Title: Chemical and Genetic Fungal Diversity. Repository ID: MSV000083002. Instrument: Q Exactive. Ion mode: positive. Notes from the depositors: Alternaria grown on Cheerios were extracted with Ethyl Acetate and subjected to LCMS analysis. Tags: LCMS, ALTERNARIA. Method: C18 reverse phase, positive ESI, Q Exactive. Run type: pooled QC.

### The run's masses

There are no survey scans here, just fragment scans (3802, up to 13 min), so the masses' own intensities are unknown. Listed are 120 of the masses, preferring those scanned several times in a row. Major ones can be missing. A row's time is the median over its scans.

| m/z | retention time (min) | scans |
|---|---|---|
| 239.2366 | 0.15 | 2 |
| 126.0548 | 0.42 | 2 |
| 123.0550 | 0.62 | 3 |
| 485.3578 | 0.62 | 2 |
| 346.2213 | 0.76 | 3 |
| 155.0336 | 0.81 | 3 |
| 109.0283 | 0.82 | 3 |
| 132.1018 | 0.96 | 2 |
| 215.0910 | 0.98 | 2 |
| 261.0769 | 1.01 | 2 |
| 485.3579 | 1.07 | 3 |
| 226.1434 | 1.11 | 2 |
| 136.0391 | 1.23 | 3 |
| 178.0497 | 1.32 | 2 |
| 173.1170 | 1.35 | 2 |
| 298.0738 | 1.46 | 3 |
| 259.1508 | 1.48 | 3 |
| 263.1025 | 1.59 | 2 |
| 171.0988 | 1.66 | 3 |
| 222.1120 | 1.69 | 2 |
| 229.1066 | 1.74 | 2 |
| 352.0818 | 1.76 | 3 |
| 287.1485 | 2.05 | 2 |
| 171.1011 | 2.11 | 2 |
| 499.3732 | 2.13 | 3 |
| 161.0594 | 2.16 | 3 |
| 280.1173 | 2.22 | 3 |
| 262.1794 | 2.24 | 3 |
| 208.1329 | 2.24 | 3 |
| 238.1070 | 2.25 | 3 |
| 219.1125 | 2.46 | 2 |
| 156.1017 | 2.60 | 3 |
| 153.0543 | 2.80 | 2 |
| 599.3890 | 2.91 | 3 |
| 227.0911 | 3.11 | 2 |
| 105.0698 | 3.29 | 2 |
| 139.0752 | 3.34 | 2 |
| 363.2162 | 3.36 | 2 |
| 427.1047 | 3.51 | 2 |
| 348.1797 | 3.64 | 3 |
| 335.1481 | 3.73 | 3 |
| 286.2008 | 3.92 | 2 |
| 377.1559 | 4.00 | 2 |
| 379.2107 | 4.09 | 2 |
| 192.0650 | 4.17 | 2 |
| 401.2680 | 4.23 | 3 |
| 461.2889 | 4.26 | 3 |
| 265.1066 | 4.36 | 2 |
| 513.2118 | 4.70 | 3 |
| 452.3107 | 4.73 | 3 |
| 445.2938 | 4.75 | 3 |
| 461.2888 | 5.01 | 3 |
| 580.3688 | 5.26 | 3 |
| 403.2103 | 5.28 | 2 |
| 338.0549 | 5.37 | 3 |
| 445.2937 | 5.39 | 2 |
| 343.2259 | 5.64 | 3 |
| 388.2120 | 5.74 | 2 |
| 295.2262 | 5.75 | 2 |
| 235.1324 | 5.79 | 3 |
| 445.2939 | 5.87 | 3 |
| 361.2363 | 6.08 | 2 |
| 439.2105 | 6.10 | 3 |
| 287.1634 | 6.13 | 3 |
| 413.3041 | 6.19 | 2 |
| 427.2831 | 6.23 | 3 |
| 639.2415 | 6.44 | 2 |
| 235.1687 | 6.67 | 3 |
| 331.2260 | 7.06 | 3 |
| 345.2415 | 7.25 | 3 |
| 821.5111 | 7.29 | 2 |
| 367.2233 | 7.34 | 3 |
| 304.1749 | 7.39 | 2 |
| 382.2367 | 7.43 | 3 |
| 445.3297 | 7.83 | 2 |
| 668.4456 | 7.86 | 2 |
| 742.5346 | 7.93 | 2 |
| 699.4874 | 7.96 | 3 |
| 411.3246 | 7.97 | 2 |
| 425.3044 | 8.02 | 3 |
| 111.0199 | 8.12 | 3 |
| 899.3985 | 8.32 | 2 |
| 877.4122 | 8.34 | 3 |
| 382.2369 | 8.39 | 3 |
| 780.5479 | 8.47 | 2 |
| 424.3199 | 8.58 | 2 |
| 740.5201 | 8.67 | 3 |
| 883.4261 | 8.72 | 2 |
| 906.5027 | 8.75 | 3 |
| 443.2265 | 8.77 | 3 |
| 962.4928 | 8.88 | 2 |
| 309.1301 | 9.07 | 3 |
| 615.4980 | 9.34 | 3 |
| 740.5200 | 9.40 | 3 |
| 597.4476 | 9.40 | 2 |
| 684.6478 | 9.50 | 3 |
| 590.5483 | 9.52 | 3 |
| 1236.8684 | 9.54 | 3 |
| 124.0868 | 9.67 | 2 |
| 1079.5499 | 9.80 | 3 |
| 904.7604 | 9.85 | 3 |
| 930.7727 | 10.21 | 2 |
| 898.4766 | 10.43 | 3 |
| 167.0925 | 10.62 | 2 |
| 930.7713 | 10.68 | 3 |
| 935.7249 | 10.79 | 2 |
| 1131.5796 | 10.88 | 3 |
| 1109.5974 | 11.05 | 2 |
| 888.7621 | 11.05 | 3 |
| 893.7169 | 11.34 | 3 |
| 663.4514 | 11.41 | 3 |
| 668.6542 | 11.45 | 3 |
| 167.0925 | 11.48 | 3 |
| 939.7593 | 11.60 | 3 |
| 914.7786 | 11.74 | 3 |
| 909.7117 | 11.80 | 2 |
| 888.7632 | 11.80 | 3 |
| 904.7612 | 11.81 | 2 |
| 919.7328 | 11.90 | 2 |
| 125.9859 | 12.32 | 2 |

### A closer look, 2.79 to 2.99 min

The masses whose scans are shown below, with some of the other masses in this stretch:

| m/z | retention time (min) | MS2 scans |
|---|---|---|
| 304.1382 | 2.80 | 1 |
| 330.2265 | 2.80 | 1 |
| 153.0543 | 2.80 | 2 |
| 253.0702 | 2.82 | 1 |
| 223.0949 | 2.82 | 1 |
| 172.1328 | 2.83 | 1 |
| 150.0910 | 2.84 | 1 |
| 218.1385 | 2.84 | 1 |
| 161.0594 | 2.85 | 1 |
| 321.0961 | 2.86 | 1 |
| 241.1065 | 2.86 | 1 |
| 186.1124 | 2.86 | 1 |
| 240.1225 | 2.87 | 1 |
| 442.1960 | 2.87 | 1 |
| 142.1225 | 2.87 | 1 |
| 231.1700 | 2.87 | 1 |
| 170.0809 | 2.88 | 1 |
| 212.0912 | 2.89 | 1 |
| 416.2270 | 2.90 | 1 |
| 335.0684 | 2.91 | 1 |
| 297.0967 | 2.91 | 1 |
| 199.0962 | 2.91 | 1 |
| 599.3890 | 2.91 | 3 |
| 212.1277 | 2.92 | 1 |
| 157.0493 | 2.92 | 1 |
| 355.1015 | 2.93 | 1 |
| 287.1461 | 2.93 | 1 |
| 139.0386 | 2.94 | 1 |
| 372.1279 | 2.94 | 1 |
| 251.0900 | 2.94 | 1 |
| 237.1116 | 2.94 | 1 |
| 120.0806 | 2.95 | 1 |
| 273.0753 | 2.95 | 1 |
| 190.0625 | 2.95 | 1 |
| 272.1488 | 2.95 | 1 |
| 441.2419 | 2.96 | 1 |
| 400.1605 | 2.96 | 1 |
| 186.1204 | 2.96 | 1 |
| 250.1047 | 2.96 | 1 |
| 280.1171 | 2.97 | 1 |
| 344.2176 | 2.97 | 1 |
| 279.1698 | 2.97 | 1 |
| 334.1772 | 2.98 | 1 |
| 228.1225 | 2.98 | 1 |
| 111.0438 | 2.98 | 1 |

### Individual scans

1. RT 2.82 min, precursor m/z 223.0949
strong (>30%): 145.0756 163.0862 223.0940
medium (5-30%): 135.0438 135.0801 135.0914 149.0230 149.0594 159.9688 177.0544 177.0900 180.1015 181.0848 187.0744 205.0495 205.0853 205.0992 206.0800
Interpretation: Neutral losses: H2O to 205.0853, C2H2O to 181.0848, C2H6O to 177.0544. By mass alone: 145.0756 C9H9N2+, 135.0801 C9H11O+. No formula scored well. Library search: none.

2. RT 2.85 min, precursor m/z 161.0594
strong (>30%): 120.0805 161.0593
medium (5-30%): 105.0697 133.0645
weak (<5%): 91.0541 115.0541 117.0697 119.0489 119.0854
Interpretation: Neutral losses: CO to 133.0645. By mass alone: 105.0697 C8H9+. No formula scored well. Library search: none.

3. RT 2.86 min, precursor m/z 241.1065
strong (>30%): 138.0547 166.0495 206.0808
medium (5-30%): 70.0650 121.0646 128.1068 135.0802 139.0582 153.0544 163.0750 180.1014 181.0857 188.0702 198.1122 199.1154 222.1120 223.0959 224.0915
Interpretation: Neutral losses: C2H4O2 to 181.0857. Composition C12H17O5+; not identified further. A better scan would help confirm this. Much of the strong signal is not assigned to this ion.

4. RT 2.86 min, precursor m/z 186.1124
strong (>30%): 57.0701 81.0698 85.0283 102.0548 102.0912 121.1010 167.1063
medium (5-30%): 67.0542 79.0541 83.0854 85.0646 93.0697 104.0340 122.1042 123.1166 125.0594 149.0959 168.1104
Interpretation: Neutral losses: C5H7NO3 to 57.0701. Peaks explained: 102.0912 C5H12NO+, 102.0548 C4H8NO2+, 81.0698 C6H9+, 57.0701 C4H9+. Ion C9H16NO3+, likely [M+H]+ of C9H15NO3; structure open.
Ranked candidates for C9H15NO3 [M+H]+: 7% CC(=O)CC(=O)NC(=O)CC(C)C (in silico); 6% 2-methyl-N-(3-oxobutanoyl)butanamide, CCC(C)C(=O)NC(=O)CC(C)=O; 4% N-(3-oxobutanoyl)pentanamide, CCCCC(=O)NC(=O)CC(C)=O; 83% none of these

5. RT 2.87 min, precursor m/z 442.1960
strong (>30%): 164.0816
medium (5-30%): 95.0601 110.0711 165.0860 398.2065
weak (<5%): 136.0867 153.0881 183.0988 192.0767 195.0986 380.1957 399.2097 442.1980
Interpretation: Neutral losses: CO2 to 398.2065. Ion C23H28N3O6+, likely [M+H]+ of C23H27N3O6; structure open.

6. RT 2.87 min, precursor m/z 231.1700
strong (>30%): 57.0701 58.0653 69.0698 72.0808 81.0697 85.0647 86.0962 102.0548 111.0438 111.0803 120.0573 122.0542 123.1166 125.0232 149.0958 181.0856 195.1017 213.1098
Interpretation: Ion C11H23N2O3+, likely [M+NH4]+ of C11H19NO3; structure open. A better scan would help confirm this.

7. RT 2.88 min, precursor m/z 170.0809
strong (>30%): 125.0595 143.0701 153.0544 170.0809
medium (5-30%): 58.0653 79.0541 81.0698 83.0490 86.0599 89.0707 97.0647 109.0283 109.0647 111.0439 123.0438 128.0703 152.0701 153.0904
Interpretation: Assigned ions: 153.0544 C8H9O3+, 152.0701 C8H10NO2+, 143.0701 C7H11O3+, 125.0595 C7H9O2+, 123.0438 C7H7O2+, 111.0439 C6H7O2+. Composition C8H12NO3+; not identified further.

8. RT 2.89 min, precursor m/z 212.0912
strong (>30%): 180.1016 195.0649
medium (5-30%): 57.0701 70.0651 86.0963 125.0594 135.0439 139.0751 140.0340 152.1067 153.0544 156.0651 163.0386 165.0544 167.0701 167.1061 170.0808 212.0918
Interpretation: Composition C10H14NO4+; not identified further.

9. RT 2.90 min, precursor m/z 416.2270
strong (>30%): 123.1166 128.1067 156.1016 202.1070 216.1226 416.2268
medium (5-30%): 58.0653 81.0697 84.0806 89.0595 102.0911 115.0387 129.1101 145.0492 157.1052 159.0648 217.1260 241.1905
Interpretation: Ion C20H34NO8+, likely [M+H]+ of C20H33NO8; structure open. A better scan would help confirm this.

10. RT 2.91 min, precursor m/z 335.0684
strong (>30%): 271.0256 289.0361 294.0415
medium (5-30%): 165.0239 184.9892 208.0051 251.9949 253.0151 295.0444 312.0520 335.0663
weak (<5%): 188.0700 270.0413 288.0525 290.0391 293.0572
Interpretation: Reads as iron adduct ion (FeC14H19N2O4+).

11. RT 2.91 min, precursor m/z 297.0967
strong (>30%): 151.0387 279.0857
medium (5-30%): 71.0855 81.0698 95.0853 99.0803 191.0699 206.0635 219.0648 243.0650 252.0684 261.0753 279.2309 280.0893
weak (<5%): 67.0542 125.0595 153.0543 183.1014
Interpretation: Peaks explained: 279.0857 C14H15O6+, 151.0387 C8H7O3+. Ion C14H17O7+, likely [M+H]+ of C14H16O7; structure open.
Ranked candidates for C14H16O7 [M+H]+: 10% Cc1cc(O)cc2c1C(=O)CC(O)(CC(O)CC(=O)O)O2 (in silico); 9% CC(=O)Oc1cc(O)c(C)cc1C(=O)CC(O)CC(=O)O; 81% none of these

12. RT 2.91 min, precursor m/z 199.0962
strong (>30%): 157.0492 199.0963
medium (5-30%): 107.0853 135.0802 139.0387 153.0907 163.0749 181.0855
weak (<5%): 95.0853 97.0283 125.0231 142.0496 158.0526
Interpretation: Level 3: related to the [M+H]+ ion of Frequentin, CCCC=CC=CC1CC(O)C(O)C(=O)C1C=O, with -C4H6 (-54.0470 Da). That gives C10H14O4 ([M+H]+). The scaffold is a hypothesis.

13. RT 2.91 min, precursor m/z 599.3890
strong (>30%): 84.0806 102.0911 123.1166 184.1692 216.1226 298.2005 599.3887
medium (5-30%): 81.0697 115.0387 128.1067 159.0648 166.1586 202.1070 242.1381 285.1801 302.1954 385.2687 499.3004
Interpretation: By mass alone: 166.1586 C11H20N+, 159.0648 C7H11O4+, 123.1166 C9H15+, 102.0911 C5H12NO+, 84.0806 C5H10N+. Often a marker: 84.0806 (lysine or pipecolate immonium); isomers are possible. Formula candidates: C31H55N2O9+, score 0.57. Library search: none.

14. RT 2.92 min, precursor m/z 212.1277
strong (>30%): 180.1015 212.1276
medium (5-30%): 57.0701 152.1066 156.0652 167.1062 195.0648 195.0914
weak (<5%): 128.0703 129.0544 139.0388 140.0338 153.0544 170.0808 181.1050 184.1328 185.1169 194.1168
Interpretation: Neutral losses: CH4O to 180.1015, CH3NO to 167.1062, C4H8 to 156.0652, C2H4O2 to 152.1066. Fragment formulas: 180.1015 C10H14NO2+, 167.1062 C10H15O2+, 152.1066 C9H14NO+. Ion C11H18NO3+, likely [M+H]+ of C11H17NO3; structure open.

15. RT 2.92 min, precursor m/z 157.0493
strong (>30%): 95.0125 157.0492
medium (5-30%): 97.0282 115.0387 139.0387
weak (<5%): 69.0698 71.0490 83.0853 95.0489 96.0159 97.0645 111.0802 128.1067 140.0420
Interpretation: Peaks explained: 139.0387 C7H7O3+, 97.0282 C5H5O2+, 95.0125 C5H3O2+. Composition C7H9O4+; not identified further.

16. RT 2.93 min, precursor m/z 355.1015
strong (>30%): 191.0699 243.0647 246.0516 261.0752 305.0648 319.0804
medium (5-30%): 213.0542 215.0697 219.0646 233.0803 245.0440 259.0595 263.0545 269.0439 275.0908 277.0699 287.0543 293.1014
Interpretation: Assigned product ions: 261.0752 C14H13O5+, 243.0647 C14H11O4+, 191.0699 C11H11O3+. Composition C16H19O9+; not identified further.

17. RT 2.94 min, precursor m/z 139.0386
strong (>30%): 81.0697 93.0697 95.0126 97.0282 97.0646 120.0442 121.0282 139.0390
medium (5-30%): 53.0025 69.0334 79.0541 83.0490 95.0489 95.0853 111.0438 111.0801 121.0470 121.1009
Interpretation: Composition C7H7O3+; not identified further.

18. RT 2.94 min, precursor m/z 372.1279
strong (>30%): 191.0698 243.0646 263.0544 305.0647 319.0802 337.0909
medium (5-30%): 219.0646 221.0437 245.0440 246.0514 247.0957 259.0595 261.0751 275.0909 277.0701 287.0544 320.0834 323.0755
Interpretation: Ion C16H22NO9+, likely [M+NH4]+ of C16H18O9; structure open.

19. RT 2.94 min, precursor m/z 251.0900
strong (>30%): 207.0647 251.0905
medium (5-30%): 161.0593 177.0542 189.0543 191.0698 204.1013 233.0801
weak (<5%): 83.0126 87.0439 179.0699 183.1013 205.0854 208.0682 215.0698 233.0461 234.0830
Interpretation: Ion C13H15O5+, likely [M+H]+ of C13H14O5; structure open.

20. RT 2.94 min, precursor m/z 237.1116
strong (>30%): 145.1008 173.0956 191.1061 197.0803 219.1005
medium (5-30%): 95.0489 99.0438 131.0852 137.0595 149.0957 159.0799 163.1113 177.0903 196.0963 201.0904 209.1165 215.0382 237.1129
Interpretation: Composition C13H17O4+; not identified further.

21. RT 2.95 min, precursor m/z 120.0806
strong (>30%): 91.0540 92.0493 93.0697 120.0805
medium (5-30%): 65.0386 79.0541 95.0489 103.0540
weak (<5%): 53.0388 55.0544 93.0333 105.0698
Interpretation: Fragments: 93.0697 C7H9+, 92.0493 C6H6N+, 91.0540 C7H7+. Composition C8H10N+; not identified further.

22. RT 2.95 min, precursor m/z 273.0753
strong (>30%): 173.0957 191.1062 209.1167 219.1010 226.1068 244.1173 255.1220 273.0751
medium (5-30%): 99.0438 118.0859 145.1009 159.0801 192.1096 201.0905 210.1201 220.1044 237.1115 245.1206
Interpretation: Best ion formula, uncertain: C15H13O5+. Much of the strong signal is not assigned to this ion.

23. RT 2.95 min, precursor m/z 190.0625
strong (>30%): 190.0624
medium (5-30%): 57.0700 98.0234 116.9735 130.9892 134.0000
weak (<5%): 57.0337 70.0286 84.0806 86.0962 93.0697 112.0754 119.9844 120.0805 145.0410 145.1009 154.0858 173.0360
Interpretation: Neutral losses: NH3 to 173.0360, C4H8 to 134.0000, C3H9N to 130.9892. Ion C8H13ClNO2+, likely [M+H]+ of C8H12ClNO2; structure open.

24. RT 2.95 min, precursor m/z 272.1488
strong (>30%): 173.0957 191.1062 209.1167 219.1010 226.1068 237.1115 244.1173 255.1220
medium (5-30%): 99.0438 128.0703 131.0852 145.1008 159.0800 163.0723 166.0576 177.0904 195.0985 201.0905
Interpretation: Assigned product ions: 244.1173 C11H18NO5+, 226.1068 C11H16NO4+, 209.1167 C12H17O3+, 191.1062 C12H15O2+. Composition C13H22NO5+; not identified further.

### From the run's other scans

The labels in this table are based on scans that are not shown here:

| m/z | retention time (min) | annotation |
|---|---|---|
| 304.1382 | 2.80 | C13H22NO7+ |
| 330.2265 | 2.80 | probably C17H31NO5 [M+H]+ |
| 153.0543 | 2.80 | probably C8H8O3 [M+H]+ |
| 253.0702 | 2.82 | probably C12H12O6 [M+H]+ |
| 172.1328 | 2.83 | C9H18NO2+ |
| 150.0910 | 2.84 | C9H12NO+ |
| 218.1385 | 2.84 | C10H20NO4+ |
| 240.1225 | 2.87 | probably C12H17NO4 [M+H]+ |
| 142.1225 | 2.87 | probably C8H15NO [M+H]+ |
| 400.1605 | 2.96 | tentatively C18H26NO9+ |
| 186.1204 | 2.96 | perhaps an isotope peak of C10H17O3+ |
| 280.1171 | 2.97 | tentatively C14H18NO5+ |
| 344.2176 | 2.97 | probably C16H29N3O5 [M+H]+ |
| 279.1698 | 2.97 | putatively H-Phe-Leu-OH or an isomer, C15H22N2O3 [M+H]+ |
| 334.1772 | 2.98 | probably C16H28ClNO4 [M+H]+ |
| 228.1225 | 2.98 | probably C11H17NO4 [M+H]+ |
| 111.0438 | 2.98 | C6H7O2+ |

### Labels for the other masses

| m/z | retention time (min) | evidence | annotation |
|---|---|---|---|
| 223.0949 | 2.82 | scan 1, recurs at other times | not assigned (perhaps background, or a peak's tail) |
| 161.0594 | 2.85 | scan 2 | not assigned |
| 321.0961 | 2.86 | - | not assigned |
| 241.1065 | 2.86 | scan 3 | probably C12H17O5+ (the spectrum may be mixed) |
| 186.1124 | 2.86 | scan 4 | probably C9H15NO3 [M+H]+ |
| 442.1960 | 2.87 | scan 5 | probably C23H27N3O6 [M+H]+ |
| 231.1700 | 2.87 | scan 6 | probably C11H19NO3 [M+NH4]+ |
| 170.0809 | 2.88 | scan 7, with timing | probably [M+NH4]+ of the molecule that gives 153.0543 (C8H8O3) |
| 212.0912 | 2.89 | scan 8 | C10H14NO4+ |
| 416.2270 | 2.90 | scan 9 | probably C20H33NO8 [M+H]+ |
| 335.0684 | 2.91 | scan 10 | probably an iron adduct ion |
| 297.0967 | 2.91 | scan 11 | probably C14H16O7 [M+H]+ |
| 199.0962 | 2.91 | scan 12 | probably C10H14O4 [M+H]+ |
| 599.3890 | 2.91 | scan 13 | not assigned |
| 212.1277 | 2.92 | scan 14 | probably C11H17NO3 [M+H]+ |
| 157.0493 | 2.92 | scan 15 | C7H9O4+ |
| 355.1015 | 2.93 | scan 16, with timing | probably [M+H]+ of the molecule that gives 372.1279 (C16H18O9) |
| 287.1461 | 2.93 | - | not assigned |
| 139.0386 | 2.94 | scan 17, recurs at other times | C7H7O3+ (perhaps background, or a peak's tail) |
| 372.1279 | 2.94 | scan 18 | probably C16H18O9 [M+NH4]+ |
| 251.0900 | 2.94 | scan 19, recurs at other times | probably C13H14O5 [M+H]+ (perhaps background, or a peak's tail) |
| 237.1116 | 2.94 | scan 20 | C13H17O4+ |
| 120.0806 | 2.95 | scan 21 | C8H10N+ |
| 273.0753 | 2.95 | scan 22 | tentatively C15H13O5+ (the spectrum may be mixed) |
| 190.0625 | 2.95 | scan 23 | probably C8H12ClNO2 [M+H]+ |
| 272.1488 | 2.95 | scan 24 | C13H22NO5+ |
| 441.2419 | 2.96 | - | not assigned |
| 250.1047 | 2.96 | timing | probably [M+Na]+ of the molecule that gives 228.1225 (C11H17NO4) |

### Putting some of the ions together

- At 2.80 min, 2 masses probably come from one molecule, C8H8O3: 153.0543 [M+H]+ and 170.0809 [M+NH4]+.
- At 2.94 min, 2 masses probably come from one molecule, C16H18O9: 372.1279 [M+NH4]+ and 355.1015 [M+H]+.
- At 2.98 min, 2 masses probably come from one molecule, C11H17NO4: 228.1225 [M+H]+ and 250.1047 [M+Na]+.